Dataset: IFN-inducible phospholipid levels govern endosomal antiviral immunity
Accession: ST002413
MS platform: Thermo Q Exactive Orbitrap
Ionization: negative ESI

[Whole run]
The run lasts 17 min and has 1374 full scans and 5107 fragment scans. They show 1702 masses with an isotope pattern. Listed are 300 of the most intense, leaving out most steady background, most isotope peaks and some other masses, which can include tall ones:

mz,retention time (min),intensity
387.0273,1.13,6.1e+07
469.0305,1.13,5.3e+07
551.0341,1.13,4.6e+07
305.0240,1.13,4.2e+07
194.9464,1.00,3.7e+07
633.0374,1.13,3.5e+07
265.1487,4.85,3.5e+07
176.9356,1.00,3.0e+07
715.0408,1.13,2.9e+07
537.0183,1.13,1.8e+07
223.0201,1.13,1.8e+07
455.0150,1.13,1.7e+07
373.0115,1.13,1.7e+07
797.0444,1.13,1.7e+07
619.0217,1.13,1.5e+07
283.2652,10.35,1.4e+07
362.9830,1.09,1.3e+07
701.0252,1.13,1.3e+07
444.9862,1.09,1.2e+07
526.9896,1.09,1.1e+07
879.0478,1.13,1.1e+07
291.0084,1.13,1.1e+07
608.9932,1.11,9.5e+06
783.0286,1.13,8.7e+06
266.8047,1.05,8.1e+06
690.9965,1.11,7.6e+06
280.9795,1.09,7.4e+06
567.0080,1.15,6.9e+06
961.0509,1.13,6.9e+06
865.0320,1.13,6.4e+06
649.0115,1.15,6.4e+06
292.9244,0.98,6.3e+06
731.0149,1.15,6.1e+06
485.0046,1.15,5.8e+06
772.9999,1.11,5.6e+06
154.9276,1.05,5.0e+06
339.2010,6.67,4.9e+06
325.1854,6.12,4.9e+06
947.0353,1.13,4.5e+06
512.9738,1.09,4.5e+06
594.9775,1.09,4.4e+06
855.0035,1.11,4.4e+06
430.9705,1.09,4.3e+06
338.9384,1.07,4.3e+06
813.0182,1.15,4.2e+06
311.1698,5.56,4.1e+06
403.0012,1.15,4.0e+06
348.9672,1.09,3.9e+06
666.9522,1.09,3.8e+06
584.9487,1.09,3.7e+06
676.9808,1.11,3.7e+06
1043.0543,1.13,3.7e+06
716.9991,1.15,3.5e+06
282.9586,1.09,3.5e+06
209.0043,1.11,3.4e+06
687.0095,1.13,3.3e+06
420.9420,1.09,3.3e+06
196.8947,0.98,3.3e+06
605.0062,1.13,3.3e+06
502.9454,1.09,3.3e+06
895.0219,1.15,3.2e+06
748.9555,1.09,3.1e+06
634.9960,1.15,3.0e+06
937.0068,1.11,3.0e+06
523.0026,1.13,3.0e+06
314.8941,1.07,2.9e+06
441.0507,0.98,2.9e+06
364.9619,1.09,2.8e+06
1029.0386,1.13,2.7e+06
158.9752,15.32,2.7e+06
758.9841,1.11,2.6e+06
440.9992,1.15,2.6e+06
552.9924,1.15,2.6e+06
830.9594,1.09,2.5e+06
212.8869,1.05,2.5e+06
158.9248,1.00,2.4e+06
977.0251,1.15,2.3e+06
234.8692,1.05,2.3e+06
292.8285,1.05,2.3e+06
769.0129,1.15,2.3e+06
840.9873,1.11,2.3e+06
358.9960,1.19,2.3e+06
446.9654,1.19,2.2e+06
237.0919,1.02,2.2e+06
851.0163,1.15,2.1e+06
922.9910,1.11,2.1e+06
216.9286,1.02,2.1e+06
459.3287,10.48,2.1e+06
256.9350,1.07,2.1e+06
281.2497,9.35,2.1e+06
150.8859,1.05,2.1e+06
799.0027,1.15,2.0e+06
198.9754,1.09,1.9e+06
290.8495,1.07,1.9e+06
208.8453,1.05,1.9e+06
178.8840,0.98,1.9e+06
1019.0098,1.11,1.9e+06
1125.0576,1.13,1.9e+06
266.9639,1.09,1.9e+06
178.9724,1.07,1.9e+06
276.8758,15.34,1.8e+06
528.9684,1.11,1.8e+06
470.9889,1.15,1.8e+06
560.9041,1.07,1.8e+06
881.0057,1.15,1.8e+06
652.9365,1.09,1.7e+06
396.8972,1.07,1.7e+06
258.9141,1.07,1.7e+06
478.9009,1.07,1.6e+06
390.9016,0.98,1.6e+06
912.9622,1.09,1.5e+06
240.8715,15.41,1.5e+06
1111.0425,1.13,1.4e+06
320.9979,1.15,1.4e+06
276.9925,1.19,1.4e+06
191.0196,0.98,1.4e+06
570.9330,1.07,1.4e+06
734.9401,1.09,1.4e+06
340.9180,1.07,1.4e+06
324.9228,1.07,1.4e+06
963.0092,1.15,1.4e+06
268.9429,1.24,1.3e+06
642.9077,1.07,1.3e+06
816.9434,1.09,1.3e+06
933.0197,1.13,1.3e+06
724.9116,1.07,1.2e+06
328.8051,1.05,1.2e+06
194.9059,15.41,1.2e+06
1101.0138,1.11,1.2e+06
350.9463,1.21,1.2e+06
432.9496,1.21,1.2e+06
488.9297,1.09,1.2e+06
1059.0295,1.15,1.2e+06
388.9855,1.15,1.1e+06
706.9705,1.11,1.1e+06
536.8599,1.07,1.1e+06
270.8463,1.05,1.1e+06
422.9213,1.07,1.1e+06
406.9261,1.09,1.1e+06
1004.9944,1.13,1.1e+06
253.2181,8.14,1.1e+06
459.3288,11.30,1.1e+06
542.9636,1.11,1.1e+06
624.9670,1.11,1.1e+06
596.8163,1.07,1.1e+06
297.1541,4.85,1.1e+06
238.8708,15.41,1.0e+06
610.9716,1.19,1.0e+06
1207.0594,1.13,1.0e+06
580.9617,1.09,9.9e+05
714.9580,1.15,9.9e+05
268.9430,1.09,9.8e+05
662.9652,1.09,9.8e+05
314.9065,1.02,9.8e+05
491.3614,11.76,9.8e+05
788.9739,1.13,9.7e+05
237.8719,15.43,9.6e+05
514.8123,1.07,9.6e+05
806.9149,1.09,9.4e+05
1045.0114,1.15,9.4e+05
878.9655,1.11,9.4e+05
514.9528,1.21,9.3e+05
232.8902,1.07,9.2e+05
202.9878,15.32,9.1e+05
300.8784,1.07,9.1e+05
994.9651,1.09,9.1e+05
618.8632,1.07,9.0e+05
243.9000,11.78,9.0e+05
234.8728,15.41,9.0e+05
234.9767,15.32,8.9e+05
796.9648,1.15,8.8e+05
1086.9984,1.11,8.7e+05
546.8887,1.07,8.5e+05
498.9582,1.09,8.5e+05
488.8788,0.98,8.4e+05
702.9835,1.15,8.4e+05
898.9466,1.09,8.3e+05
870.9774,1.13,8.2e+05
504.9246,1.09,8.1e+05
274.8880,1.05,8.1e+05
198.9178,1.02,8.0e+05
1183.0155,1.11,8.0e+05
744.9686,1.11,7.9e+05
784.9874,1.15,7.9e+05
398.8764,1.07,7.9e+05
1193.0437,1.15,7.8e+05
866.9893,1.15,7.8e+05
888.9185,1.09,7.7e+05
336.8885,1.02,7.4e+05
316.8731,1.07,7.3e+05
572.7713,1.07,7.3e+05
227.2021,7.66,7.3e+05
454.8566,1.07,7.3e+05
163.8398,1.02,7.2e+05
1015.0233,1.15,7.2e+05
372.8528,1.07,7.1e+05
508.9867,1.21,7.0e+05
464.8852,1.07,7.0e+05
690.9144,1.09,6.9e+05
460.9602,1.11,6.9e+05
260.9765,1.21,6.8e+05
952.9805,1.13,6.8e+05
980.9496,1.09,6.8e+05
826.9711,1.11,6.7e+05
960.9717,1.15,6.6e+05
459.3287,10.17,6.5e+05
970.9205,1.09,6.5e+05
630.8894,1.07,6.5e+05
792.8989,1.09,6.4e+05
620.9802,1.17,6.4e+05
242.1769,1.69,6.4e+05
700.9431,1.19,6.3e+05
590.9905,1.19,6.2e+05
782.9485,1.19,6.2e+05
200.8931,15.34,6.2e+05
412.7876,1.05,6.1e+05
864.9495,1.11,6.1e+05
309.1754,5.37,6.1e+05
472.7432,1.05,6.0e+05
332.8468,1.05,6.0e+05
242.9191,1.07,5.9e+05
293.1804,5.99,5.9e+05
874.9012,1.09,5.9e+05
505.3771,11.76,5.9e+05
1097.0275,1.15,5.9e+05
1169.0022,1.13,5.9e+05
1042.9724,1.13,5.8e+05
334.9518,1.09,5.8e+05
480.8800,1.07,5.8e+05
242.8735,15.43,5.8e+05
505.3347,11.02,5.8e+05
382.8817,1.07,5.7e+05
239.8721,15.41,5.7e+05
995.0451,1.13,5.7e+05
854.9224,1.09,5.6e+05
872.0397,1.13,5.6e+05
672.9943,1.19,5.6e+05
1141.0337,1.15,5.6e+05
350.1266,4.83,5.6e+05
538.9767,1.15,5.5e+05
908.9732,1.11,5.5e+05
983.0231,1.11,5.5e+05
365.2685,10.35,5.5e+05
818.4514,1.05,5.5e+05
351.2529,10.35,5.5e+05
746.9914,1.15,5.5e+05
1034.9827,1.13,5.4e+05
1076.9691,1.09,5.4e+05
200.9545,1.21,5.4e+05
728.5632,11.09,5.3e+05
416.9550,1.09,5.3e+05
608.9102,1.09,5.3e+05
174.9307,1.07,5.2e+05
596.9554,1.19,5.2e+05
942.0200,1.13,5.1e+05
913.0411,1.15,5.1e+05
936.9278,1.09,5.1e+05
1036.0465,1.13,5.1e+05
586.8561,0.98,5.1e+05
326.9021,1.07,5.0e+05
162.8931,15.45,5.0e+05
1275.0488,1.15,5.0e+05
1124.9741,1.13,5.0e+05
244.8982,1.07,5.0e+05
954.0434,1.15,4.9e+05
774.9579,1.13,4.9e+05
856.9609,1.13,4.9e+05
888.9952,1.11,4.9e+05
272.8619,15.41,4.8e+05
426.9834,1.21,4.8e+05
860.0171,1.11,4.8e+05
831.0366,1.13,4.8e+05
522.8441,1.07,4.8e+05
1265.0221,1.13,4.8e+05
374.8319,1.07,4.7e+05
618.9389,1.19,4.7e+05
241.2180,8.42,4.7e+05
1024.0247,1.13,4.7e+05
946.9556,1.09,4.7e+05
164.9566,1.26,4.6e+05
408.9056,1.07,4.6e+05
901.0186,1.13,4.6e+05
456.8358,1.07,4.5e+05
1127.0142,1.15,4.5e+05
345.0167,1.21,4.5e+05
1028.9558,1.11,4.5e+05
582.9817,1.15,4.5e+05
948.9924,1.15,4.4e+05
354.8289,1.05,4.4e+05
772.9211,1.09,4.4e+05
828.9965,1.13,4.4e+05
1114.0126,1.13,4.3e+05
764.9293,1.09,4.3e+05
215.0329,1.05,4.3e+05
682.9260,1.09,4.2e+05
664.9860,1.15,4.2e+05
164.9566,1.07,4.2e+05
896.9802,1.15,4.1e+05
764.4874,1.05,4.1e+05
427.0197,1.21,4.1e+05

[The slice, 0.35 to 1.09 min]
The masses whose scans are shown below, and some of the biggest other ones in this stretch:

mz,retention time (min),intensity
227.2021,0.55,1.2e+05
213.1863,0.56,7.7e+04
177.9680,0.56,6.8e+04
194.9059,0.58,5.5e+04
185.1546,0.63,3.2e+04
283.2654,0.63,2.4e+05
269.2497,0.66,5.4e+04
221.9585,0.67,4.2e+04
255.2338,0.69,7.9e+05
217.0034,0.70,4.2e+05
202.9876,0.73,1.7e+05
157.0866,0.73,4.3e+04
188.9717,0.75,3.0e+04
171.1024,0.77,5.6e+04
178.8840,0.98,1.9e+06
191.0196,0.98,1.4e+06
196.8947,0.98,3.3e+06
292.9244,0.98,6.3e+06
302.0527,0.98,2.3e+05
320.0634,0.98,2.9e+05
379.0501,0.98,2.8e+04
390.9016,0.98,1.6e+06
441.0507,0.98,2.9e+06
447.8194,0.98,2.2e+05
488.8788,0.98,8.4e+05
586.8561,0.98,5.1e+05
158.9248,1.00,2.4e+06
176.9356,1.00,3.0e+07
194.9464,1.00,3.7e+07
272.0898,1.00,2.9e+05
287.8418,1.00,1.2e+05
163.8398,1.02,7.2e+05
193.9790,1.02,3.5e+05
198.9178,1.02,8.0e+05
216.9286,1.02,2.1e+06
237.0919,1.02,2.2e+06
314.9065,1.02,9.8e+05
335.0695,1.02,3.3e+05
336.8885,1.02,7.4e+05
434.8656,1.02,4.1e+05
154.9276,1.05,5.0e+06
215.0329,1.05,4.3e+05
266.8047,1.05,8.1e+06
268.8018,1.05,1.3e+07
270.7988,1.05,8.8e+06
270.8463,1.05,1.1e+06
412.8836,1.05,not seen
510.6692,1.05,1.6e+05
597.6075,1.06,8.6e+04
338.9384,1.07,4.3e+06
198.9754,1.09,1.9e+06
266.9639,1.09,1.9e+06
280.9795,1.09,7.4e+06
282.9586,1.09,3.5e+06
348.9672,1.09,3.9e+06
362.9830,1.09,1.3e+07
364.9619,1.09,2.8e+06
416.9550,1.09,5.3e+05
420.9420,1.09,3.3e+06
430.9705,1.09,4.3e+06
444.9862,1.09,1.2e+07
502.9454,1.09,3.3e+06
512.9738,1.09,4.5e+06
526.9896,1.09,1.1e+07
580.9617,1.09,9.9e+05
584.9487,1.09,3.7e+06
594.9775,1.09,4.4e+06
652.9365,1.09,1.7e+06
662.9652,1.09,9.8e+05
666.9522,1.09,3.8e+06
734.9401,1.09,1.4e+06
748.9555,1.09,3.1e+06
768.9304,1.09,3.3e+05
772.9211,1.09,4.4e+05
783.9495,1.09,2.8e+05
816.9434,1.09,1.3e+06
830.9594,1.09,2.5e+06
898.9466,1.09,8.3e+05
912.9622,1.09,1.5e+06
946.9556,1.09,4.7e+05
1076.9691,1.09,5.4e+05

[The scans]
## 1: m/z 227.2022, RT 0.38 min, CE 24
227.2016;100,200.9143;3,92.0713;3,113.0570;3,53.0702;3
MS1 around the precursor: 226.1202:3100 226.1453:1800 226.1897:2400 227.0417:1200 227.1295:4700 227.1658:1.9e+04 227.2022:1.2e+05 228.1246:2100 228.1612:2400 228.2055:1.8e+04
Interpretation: Ion formula probably C14H27O2-. This scan alone may not settle the call.

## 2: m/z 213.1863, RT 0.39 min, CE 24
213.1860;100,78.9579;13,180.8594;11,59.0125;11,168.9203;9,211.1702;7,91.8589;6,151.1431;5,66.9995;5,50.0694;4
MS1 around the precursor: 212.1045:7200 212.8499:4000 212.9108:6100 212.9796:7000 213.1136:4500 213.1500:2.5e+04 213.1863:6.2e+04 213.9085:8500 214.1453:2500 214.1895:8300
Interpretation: Ion formula probably C13H25O2-. This scan alone may not settle the call. The spectrum may be mixed.

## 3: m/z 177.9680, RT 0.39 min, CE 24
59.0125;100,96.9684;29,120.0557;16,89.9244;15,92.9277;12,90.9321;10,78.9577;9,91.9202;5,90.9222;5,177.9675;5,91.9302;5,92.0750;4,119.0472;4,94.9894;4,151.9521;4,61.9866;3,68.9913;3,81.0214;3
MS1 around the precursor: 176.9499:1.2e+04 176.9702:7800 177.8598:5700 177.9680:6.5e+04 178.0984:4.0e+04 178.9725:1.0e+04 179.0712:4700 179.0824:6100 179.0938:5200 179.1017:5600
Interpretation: Reads as inorganic or metal-containing ion. (p = 0.80)

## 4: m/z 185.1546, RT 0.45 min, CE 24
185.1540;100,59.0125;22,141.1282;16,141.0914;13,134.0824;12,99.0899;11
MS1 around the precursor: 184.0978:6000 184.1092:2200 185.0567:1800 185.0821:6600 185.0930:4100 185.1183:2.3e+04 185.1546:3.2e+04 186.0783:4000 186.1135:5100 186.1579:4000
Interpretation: Ion formula probably C11H21O2-. (p = 0.89) The spectrum may be mixed.
Possible structures for C11H22O2 [M-H]- (probability): CCC(C)CC(C)CC(C)C(=O)O 8%; Nonyl acetate, CCCCCCCCCOC(C)=O 6%; CCC(C)CCC(C(=O)O)C(C)C (in silico) 5%; none of these 81%
Annotated peaks: 59.0125: C2H3O2-; 141.0914: C8H13O2-; 141.1282: C9H17O-; 185.1540: C11H21O2- precursor

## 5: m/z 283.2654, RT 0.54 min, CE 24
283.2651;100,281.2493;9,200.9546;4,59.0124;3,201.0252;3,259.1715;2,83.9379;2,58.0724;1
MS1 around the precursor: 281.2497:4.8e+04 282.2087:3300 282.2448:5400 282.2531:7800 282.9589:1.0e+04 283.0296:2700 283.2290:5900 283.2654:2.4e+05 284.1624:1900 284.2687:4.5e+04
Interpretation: Likely formula C18H36O2 ([M-H]-, ion C18H35O2-).

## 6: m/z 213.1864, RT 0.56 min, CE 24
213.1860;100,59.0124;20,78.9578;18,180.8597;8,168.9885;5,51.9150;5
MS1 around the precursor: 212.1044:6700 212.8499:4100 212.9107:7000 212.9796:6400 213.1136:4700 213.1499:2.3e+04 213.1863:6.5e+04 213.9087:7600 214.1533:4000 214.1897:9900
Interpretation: Ion formula probably C13H25O2-. This scan alone may not settle the call.

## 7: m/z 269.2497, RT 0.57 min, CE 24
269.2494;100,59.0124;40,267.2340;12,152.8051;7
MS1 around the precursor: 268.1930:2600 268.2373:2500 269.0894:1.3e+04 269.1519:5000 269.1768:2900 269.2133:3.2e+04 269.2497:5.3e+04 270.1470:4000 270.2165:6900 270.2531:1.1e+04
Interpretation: Ion formula probably C17H33O2-. The spectrum may be mixed.

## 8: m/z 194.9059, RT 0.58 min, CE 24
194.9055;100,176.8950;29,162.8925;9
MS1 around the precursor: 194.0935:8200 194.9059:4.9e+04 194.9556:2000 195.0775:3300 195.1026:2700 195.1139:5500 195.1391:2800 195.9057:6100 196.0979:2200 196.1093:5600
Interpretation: Reads as inorganic or metal-containing ion. This scan alone may not settle the call. (p = 0.78)

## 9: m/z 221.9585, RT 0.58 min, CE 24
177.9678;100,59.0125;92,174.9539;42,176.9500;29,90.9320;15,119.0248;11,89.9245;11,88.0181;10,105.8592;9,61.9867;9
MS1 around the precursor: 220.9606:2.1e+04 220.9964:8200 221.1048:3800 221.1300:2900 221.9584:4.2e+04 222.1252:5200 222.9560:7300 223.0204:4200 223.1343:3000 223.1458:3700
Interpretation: Reads as inorganic or metal-containing ion. (p = 0.80)

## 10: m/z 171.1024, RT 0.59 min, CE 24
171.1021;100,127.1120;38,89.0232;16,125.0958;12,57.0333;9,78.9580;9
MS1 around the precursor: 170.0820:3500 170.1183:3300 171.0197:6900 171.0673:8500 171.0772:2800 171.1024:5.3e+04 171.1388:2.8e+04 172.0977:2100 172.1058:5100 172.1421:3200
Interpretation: Ion formula probably C9H15O3-. (p = 0.75).
Annotated peaks: 57.0333: C3H5O-; 89.0232: C3H5O3-; 127.1120: C8H15O-; 171.1021: C9H15O3- precursor

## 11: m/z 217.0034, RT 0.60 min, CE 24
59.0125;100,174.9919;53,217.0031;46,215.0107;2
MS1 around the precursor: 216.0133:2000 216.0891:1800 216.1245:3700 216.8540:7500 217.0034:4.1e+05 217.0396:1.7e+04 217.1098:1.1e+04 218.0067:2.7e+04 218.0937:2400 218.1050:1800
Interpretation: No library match. Formula candidates: C4H11O6P2-, score 0.64. Top candidate: [M-H]- of C4H12O6P2. If C4H11O6P2-: assigned product ions: 174.9919 C2H9O5P2-, 59.0125 C2H3O2-. Precursor loses C2H2O to 174.9919.

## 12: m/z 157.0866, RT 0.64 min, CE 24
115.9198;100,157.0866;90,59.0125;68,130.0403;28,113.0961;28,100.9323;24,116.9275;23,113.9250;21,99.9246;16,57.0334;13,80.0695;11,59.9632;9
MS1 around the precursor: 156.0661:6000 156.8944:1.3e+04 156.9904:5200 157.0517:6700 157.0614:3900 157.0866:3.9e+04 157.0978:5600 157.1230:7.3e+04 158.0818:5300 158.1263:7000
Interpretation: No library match. No confident formula. The spectrum may be mixed.

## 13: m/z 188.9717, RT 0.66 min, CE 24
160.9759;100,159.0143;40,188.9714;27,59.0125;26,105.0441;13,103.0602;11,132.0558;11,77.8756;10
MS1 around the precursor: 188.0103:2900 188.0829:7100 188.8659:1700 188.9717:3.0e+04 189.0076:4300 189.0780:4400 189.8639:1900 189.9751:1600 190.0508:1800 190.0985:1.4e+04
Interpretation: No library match. No confident formula. Precursor loses CO to 160.9759.

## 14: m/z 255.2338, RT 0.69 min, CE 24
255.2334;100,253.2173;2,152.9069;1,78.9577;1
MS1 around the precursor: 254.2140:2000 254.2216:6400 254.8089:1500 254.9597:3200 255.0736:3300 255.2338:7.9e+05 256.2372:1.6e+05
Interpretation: Ion formula probably C16H31O2-.

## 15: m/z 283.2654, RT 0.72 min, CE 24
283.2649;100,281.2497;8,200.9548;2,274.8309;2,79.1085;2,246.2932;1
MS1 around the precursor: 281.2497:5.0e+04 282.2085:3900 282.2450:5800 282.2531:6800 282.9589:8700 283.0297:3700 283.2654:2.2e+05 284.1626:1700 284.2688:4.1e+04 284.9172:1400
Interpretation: Ion formula probably C18H35O2-.

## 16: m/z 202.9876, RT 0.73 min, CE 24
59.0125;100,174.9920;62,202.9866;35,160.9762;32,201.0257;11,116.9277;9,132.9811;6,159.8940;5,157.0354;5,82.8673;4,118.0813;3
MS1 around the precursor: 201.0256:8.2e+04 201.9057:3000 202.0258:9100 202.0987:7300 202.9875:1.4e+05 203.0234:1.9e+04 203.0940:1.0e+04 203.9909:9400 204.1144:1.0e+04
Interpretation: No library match. No confident formula. Precursor loses CO to 174.9920, C2H2O to 160.9762.

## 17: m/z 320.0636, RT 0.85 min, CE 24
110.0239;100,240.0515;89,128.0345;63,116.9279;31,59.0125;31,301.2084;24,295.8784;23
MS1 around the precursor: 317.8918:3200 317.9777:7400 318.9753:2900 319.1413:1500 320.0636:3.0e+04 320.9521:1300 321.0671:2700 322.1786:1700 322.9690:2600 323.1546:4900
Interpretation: Likely formula C11H15NO10 ([M-H]-, ion C11H14NO10-). (p = 0.92). Class: Carboxylic acids and derivatives.
Possible structures for C11H15NO10 [M-H]- (probability): O=C(O)CCC(NC(=O)CC(O)(CC(=O)O)C(=O)O)C(=O)O 47%; O=C(O)CCC(NC(=O)C(O)(CC(=O)O)CC(=O)O)C(=O)O 30%; none of these 23%
Annotated peaks: 59.0125: C2H3O2-; 110.0239: C5H4NO2-; 128.0345: C5H6NO3-; 240.0515: C10H10NO6-

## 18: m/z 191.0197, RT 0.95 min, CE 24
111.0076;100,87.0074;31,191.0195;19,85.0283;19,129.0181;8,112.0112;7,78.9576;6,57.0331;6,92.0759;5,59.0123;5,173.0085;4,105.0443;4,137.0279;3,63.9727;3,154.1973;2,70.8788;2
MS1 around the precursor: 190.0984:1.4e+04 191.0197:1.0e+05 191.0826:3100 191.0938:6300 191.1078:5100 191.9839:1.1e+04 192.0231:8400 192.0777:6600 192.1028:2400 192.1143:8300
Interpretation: Ion formula probably C6H7O7-. This spectrum alone may not be enough to confirm it. (p = 0.76).
Possible structures for C6H8O7 [M-H]- (probability): O=C1OC(C(O)CO)C(O)=C1OO 7%; 5-[(1S)-1,2-dihydroxyethyl]-3,3-dihydroxyoxolane-2,4-dione, O=C1OC(C(O)CO)C(=O)C1(O)O 6%; dehydroascorbate (bicyclic form), O=C1OC2C(O)COC2(O)C1(O)O 4%; 5-[(1S)-1,2-dihydroxyethyl]-3,4,5-trihydroxyfuran-2-one, O=C1OC(O)(C(O)CO)C(O)=C1O 3%; none of these 80%
Annotated peaks: 85.0283: C4H5O2-; 87.0074: C3H3O3-; 111.0076: C5H3O3-; 129.0181: C5H5O4-; 191.0195: C6H7O7- precursor

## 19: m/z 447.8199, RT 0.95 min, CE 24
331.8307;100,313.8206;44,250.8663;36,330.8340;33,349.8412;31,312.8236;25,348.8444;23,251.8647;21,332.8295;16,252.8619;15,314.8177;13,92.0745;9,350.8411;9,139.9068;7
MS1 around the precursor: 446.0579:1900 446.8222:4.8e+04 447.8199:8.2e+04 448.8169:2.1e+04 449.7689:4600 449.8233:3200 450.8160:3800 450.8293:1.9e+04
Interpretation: Reads as inorganic or metal-containing ion. (p = 0.80)

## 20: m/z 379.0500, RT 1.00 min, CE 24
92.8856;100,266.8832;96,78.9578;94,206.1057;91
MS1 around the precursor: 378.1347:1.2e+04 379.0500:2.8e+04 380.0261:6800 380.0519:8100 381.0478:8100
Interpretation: Reads as inorganic or metal-containing ion. (p = 0.65)

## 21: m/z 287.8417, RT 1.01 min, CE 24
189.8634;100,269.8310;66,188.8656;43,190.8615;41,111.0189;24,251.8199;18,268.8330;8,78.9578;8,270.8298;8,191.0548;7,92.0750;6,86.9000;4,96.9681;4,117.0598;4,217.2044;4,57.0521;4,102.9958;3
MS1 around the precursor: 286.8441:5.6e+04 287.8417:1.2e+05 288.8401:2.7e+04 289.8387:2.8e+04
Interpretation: Reads as inorganic or metal-containing ion. (p = 0.80)

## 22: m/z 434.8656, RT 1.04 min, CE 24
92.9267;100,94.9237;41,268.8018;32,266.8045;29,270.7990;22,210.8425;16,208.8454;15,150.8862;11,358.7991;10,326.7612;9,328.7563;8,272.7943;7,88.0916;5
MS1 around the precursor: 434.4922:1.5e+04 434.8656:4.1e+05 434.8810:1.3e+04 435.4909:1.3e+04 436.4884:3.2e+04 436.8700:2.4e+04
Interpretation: Reads as inorganic or metal-containing ion. (p = 0.65)

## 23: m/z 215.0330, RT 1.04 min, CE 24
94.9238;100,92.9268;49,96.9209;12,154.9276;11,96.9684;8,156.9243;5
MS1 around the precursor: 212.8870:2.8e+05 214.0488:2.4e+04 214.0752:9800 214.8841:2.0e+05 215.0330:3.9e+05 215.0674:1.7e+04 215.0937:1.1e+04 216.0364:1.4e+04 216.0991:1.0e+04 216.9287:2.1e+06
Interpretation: Reads as inorganic or metal-containing ion. This scan alone may not settle the call. (p = 0.78)

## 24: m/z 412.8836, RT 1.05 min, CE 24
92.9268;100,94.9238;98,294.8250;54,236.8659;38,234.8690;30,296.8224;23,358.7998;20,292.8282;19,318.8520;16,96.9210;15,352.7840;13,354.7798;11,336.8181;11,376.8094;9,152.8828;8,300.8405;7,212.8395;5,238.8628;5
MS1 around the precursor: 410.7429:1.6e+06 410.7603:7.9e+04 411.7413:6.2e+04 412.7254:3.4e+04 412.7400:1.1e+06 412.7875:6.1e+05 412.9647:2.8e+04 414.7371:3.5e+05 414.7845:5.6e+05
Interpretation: Reads as inorganic or metal-containing ion. (p = 0.80)

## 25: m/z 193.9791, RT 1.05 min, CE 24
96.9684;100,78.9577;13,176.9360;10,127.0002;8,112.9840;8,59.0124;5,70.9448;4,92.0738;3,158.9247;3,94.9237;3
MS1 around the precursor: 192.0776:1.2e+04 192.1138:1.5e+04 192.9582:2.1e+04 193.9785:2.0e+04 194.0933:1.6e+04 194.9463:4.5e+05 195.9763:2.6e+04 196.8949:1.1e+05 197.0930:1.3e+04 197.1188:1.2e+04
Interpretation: Reads as inorganic or metal-containing ion. (p = 0.80)

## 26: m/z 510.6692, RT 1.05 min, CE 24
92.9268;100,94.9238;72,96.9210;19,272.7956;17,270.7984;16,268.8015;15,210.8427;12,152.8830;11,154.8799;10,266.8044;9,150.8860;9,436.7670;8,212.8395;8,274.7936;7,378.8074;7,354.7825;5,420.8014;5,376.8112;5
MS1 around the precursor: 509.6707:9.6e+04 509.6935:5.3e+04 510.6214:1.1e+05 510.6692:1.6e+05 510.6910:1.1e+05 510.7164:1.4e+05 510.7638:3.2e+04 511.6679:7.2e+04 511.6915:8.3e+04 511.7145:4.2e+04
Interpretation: Reads as inorganic or metal-containing ion. (p = 0.65) The spectrum may be mixed.

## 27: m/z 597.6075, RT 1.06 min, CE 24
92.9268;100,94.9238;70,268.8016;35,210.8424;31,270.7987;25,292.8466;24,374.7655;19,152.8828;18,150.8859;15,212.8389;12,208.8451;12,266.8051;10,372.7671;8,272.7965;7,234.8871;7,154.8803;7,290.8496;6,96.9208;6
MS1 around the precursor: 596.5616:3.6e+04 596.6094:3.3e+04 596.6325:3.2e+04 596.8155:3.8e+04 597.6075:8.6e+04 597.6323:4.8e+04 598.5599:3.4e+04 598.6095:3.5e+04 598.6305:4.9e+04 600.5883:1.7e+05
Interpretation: Reads as inorganic or metal-containing ion. (p = 0.80)

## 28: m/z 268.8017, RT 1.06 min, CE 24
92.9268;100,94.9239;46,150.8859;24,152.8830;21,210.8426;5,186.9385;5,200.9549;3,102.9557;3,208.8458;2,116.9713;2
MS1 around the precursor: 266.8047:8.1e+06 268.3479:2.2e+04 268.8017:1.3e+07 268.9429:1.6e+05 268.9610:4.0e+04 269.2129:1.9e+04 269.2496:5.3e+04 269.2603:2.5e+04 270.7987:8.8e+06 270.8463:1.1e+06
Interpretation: Reads as inorganic or metal-containing ion. (p = 0.80)

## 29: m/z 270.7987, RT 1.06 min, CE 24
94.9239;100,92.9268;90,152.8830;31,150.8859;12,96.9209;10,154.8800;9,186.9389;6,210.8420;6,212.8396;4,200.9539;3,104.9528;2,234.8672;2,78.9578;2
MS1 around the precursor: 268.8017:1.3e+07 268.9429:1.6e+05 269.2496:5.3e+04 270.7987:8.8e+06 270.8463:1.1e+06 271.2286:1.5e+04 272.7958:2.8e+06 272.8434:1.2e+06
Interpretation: Reads as inorganic or metal-containing ion. (p = 0.80)

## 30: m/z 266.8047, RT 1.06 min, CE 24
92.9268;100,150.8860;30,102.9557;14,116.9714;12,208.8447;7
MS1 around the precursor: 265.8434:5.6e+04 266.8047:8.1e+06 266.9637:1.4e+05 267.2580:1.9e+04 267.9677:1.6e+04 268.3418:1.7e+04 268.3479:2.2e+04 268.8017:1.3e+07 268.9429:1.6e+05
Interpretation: Probably not a sample metabolite as such: salt cluster ion, Cl5Na4-. (p = 0.96)

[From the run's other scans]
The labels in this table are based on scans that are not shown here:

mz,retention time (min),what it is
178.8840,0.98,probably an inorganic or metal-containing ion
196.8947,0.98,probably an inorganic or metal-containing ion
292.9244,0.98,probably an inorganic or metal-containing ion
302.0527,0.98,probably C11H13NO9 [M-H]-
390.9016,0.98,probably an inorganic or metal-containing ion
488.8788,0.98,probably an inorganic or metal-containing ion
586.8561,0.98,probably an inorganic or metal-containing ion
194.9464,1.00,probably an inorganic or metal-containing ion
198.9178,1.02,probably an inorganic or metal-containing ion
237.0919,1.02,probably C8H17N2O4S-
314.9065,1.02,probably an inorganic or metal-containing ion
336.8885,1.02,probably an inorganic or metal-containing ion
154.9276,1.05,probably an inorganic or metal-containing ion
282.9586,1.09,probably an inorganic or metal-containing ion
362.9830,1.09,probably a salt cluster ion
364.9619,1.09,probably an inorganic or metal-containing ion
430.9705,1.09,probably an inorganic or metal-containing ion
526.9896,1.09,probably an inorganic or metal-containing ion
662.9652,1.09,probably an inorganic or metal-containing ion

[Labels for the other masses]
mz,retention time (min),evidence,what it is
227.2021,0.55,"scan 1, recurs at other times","tentatively C14H27O2- (perhaps background, or a peak's tail)"
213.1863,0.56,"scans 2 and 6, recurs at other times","tentatively C13H25O2- (the spectrum may be mixed) (perhaps background, or a peak's tail)"
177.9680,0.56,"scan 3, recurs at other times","probably an inorganic or metal-containing ion (perhaps background, or a peak's tail)"
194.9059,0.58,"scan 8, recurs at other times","probably an inorganic or metal-containing ion (perhaps background, or a peak's tail)"
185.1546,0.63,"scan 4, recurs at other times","tentatively C11H21O2- (the spectrum may be mixed) (perhaps background, or a peak's tail)"
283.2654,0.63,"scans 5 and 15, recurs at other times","probably C18H36O2 [M-H]- (perhaps background, or a peak's tail)"
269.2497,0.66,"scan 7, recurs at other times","tentatively C17H33O2- (the spectrum may be mixed) (perhaps background, or a peak's tail)"
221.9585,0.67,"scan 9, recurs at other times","probably an inorganic or metal-containing ion (perhaps background, or a peak's tail)"
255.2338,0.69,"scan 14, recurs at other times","tentatively C16H31O2- (perhaps background, or a peak's tail)"
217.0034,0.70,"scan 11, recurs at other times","unknown (perhaps background, or a peak's tail)"
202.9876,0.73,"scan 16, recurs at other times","unknown (perhaps background, or a peak's tail)"
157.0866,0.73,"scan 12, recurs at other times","unknown (perhaps background, or a peak's tail)"
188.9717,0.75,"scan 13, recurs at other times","unknown (perhaps background, or a peak's tail)"
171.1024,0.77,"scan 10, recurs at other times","tentatively C9H15O3- (perhaps background, or a peak's tail)"
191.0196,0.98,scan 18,tentatively C6H7O7-
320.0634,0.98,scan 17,probably C11H15NO10 [M-H]-
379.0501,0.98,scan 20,probably an inorganic or metal-containing ion
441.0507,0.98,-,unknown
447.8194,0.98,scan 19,probably an inorganic or metal-containing ion
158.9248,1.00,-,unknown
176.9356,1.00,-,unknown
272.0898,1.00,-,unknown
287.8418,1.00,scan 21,probably an inorganic or metal-containing ion
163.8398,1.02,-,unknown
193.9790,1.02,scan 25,probably an inorganic or metal-containing ion
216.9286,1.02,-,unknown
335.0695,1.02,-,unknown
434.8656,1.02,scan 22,probably an inorganic or metal-containing ion
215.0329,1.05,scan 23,probably an inorganic or metal-containing ion
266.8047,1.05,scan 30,probably a salt cluster ion
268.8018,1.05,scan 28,probably an inorganic or metal-containing ion
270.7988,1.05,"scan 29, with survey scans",probably an isotope peak of 268.8018
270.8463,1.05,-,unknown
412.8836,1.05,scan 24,"probably an inorganic or metal-containing ion (not in the survey scan, so doubtful)"
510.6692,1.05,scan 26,probably an inorganic or metal-containing ion
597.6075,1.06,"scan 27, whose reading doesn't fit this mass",unknown
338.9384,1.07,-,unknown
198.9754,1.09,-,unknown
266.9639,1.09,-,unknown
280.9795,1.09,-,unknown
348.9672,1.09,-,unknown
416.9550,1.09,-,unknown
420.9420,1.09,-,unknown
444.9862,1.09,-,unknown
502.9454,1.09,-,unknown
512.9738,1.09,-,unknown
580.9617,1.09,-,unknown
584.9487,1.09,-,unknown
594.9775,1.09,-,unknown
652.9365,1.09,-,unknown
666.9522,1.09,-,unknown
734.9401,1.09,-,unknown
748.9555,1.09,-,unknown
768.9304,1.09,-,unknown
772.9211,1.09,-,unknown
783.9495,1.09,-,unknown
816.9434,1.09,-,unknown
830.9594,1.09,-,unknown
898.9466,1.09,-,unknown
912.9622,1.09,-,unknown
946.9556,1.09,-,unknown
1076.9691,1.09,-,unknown